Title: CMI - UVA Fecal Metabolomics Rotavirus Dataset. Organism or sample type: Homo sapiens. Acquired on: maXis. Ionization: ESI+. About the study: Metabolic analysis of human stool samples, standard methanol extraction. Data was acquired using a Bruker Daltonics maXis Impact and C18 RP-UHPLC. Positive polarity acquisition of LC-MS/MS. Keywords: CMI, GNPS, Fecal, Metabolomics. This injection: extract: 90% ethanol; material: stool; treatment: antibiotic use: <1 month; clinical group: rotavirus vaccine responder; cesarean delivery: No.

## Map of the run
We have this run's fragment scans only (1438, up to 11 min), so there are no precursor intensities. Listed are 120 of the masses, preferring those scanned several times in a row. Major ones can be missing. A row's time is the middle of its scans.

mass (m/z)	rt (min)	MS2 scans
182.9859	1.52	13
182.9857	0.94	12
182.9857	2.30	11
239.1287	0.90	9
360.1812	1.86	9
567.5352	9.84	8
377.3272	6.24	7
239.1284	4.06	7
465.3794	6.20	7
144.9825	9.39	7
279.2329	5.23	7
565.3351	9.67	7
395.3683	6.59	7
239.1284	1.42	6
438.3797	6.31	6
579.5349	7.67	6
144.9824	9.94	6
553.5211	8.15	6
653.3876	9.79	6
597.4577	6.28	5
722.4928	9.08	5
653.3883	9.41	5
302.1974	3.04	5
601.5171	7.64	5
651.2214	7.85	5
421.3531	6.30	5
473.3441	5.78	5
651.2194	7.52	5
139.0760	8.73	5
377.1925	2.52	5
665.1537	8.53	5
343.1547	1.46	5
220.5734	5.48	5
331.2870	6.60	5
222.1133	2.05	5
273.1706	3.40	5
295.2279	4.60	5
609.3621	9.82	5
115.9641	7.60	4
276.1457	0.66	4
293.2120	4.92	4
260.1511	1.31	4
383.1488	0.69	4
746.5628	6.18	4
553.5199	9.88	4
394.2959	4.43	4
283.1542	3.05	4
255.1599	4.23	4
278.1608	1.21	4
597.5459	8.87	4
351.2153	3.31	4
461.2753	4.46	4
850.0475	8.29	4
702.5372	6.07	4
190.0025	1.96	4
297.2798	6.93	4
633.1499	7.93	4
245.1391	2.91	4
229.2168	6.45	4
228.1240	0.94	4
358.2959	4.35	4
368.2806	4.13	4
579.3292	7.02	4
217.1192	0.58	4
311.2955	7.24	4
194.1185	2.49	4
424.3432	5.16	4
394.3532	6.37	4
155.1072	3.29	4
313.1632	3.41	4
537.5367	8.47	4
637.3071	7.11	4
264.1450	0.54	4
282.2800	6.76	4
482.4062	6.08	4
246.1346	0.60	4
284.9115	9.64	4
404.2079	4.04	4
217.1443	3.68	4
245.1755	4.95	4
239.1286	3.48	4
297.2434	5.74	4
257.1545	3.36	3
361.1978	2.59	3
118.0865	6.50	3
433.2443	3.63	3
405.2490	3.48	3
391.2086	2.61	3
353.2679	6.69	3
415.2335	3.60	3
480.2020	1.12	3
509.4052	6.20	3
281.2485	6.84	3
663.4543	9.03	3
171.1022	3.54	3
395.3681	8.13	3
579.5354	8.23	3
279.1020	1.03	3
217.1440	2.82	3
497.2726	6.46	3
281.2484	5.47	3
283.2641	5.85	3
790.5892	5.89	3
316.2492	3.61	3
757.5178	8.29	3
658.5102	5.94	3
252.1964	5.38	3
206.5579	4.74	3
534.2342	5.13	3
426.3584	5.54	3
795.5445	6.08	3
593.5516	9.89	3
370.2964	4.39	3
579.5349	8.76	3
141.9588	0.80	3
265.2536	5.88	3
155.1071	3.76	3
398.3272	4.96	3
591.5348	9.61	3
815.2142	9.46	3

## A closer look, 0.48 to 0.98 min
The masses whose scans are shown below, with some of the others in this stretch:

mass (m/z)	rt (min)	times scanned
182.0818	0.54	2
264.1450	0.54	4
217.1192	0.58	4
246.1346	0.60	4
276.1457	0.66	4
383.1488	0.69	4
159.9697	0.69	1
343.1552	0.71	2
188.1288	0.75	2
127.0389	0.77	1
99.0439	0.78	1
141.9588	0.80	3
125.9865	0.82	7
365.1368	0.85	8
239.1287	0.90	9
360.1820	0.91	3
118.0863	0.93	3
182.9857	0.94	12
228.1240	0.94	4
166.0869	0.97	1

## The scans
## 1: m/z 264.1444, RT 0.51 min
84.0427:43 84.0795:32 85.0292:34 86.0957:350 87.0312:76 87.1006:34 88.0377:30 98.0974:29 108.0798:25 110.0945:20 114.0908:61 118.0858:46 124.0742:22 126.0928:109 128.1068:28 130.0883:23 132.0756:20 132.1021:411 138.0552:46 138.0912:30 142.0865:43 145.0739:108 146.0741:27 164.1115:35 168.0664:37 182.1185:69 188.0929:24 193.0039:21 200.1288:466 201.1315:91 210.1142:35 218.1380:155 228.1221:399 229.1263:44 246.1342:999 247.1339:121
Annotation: C11H22NO6+; most likely C11H21NO6 as [M+H]+. No structure assigned. Confidence 0.92.
Structure candidates for C11H21NO6 [M+H]+, most likely first: CC(C)CC(NCC(=O)C(O)C(O)CO)C(=O)O (8%); CC(C)CC(NC1OC(CO)C(O)C1O)C(=O)O (in silico) (3%); CC(C)CC(NC(=O)CC(O)C(O)CO)C(=O)O (in silico) (3%); something else (86%)
Peaks: 86.0957 C5H12N+; 114.0908 C6H12NO+; 118.0858 C5H12NO2+; 132.1021 C6H14NO2+; 138.0552 C7H8NO2+; 142.0865 C7H12NO2+; 182.1185 C10H16NO2+; 200.1288 C10H18NO3+ (CH2O2 + H2O lost); 218.1380 C10H20NO4+ (CH2O2 lost); 246.1342 C11H20NO5+ (H2O lost)

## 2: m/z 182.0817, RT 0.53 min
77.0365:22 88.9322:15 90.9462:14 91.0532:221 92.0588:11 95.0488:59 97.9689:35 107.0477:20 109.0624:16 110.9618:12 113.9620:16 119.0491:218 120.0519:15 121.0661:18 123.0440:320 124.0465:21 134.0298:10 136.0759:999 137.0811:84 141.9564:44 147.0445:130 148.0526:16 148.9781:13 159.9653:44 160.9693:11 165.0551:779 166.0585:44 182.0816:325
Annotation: Ion formula C9H12NO3+; adduct and structure open. Confidence 1.00.
Peaks: 95.0488 C6H7O+ (C3H5NO2 lost); 119.0491 C8H7O+ (CH5NO2 lost); 123.0440 C7H7O2+ (C2H5NO lost); 136.0759 C8H10NO+ (CH2O2 lost); 147.0445 C9H7O2+ (H2O + NH3 lost); 165.0551 C9H9O3+ (NH3 lost); 182.0816 C9H12NO3+ precursor

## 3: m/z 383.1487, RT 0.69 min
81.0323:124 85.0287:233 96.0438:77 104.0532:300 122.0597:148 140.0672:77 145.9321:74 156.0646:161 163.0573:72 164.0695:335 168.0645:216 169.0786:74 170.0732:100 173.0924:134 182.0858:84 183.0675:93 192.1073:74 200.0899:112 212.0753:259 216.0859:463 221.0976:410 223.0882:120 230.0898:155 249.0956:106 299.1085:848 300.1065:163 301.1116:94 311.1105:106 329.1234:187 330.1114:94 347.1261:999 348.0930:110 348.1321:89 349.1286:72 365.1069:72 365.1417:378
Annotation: Neutral losses: 2 H2O to 347.1261. Small ions: 173.0924 C7H13N2O3+, 85.0287 C4H5O2+. Formula: undetermined. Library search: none.

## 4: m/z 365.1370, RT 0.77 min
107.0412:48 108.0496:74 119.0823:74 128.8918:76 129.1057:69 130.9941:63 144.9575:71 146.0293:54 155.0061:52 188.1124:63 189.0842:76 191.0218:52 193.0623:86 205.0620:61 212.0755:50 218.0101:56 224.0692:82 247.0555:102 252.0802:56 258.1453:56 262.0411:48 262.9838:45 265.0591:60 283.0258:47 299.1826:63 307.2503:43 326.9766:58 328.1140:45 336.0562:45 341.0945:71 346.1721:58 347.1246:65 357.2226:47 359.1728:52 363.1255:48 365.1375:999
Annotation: Best ion formula, uncertain: C20H22NaO5+. This scan alone may not settle the call.

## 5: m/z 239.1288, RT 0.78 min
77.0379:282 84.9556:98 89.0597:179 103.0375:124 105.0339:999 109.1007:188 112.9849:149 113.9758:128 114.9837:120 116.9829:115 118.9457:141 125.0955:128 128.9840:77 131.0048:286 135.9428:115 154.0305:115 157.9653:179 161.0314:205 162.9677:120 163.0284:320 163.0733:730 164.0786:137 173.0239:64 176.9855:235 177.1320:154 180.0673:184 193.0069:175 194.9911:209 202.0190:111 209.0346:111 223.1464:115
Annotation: C13H19O4+; most likely C13H18O4 as [M+H]+. No structure assigned. Much of the strong signal is not assigned to this ion.

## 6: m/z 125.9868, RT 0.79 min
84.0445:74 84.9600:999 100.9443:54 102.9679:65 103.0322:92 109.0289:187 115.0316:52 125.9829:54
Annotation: Likely calcium adduct ion: CaC3H4NO2+. Confidence 0.65.

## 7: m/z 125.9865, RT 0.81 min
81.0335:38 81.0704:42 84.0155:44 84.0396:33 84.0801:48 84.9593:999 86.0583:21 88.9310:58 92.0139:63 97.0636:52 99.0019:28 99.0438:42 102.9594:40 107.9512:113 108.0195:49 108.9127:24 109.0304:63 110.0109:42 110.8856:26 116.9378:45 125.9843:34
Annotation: Reads as inorganic or metal-containing ion. Confidence 0.80.

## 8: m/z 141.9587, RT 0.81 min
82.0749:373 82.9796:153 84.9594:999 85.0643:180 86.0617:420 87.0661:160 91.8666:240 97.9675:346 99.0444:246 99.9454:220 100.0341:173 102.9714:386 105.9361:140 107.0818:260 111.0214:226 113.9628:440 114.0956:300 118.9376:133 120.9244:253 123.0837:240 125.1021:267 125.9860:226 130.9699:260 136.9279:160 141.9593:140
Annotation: Neutral losses: CO to 113.9628, CO2 to 97.9675. Formula: undetermined. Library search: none.

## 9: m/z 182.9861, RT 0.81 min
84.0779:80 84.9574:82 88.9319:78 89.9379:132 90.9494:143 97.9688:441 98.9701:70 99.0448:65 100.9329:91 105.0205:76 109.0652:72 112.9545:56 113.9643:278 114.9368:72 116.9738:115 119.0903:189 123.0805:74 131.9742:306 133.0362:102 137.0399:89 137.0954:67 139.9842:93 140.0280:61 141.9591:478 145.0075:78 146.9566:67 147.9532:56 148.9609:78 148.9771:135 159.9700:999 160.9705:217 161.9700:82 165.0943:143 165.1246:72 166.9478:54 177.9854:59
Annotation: Reads as inorganic or metal-containing ion. Confidence 0.65.

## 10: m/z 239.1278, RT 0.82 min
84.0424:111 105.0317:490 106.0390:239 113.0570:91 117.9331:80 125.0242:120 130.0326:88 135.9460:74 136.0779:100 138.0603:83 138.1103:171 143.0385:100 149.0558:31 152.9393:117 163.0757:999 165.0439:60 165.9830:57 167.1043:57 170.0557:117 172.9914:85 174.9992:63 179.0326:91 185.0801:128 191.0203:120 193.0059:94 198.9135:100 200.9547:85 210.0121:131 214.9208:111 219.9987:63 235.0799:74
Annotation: Ion formula C13H19O4+; adduct and structure open. This scan alone may not settle the call.

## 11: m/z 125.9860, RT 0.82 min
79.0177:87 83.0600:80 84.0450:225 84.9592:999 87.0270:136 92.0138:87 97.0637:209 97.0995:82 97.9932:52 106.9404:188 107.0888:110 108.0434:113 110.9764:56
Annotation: Reads as inorganic or metal-containing ion. This scan alone may not settle the call. Confidence 0.77.

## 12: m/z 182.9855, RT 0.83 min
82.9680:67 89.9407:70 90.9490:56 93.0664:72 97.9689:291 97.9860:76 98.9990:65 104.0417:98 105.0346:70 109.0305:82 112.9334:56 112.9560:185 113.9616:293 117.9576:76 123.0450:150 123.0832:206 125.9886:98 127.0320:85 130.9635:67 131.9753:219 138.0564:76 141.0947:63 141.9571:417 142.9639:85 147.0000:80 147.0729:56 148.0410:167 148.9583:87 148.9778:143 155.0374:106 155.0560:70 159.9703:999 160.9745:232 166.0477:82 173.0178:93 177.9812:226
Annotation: Reads as inorganic or metal-containing ion. This scan alone may not settle the call. Confidence 0.78.

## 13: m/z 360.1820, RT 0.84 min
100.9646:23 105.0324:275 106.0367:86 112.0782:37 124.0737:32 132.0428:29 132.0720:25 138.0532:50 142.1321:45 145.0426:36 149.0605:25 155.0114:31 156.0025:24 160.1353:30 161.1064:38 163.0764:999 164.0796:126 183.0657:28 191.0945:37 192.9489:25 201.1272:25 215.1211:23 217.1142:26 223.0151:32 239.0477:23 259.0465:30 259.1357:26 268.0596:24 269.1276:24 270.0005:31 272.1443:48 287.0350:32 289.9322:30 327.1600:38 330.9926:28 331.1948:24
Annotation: Ion formula C20H26NO5+; adduct and structure open. This scan alone may not settle the call. Confidence 0.96.
Peaks: 163.0764 C10H11O2+

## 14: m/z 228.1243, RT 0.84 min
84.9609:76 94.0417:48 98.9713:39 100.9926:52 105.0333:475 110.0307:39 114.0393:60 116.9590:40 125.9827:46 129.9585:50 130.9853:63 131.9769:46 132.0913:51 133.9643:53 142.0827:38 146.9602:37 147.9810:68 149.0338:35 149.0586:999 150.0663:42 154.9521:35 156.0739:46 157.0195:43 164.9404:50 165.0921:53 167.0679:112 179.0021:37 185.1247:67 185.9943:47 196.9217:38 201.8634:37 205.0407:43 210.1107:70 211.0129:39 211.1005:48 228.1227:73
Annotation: Ion formula C11H18NO4+; adduct and structure open. This scan alone may not settle the call.

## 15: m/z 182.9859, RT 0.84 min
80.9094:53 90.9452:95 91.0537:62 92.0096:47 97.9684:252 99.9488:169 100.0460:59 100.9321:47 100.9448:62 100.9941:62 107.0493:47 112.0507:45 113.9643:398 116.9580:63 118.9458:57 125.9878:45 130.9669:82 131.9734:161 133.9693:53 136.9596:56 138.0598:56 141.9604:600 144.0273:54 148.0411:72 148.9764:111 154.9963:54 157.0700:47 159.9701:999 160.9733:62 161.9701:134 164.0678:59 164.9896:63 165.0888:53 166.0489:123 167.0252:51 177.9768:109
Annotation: Reads as inorganic or metal-containing ion. Confidence 0.80.

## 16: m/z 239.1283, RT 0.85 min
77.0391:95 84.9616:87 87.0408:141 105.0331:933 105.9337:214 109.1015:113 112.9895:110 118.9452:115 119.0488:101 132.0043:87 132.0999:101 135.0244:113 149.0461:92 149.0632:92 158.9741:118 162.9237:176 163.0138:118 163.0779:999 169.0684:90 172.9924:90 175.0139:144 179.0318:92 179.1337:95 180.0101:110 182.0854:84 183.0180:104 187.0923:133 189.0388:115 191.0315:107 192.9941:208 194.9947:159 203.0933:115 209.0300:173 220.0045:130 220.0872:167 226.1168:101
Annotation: Best ion formula, uncertain: C13H19O4+. Much of the strong signal is not assigned to this ion.

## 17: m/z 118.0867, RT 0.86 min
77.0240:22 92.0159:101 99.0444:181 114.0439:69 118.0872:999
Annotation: Best ion formula, uncertain: C5H12NO2+.

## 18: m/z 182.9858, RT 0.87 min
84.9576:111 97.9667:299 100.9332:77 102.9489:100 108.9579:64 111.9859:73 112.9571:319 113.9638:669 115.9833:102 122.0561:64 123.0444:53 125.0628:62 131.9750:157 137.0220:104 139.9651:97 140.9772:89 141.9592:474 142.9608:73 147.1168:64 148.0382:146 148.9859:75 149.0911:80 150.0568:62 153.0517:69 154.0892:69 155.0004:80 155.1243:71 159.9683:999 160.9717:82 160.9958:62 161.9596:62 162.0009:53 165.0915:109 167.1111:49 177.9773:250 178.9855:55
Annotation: Reads as inorganic or metal-containing ion. Confidence 0.80.

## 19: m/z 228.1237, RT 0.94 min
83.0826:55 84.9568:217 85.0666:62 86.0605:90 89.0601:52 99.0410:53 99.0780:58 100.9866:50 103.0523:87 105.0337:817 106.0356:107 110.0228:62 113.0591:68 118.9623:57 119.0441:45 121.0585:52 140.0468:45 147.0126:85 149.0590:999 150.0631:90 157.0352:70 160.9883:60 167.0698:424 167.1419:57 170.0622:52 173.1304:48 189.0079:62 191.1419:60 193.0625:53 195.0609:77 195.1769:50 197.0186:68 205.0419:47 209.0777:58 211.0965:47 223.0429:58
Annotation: Ion formula C11H18NO4+; adduct and structure open. Confidence 0.92.
Peaks: 89.0601 C4H9O2+; 100.9866 C3HO4+; 105.0337 C7H5O+; 113.0591 C6H9O2+; 149.0590 C9H9O2+; 167.0698 C9H11O3+ (C2H7NO lost); 211.0965 C11H15O4+ (NH3 lost)

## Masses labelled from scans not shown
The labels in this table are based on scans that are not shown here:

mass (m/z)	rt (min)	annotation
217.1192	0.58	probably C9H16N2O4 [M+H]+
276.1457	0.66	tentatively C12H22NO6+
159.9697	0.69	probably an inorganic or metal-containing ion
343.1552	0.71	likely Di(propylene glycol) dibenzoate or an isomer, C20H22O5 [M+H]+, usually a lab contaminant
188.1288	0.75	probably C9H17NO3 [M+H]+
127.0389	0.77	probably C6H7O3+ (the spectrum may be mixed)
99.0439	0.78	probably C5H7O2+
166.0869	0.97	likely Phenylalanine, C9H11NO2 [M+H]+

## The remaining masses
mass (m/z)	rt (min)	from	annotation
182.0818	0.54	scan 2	C9H12NO3+
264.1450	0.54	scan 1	probably C11H21NO6 [M+H]+
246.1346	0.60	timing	probably [M+H-H2O]+ of the molecule that gives 264.1450 (C11H21NO6)
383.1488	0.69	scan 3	unlabelled
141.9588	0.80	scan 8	unlabelled
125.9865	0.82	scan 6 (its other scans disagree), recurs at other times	probably a calcium adduct ion (perhaps background, or a peak's tail)
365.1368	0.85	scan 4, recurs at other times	tentatively C20H22NaO5+ (perhaps background, or a peak's tail)
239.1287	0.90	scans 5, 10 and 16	probably C13H18O4 [M+H]+ (the spectrum may be mixed)
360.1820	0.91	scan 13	probably C20H26NO5+
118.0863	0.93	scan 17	tentatively C5H12NO2+
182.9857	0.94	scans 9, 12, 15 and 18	probably an inorganic or metal-containing ion
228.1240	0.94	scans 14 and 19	probably C11H18NO4+

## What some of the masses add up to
- At 0.54 min, 2 masses probably come from one molecule, C11H21NO6: 264.1450 [M+H]+ and 246.1346 [M+H-H2O]+.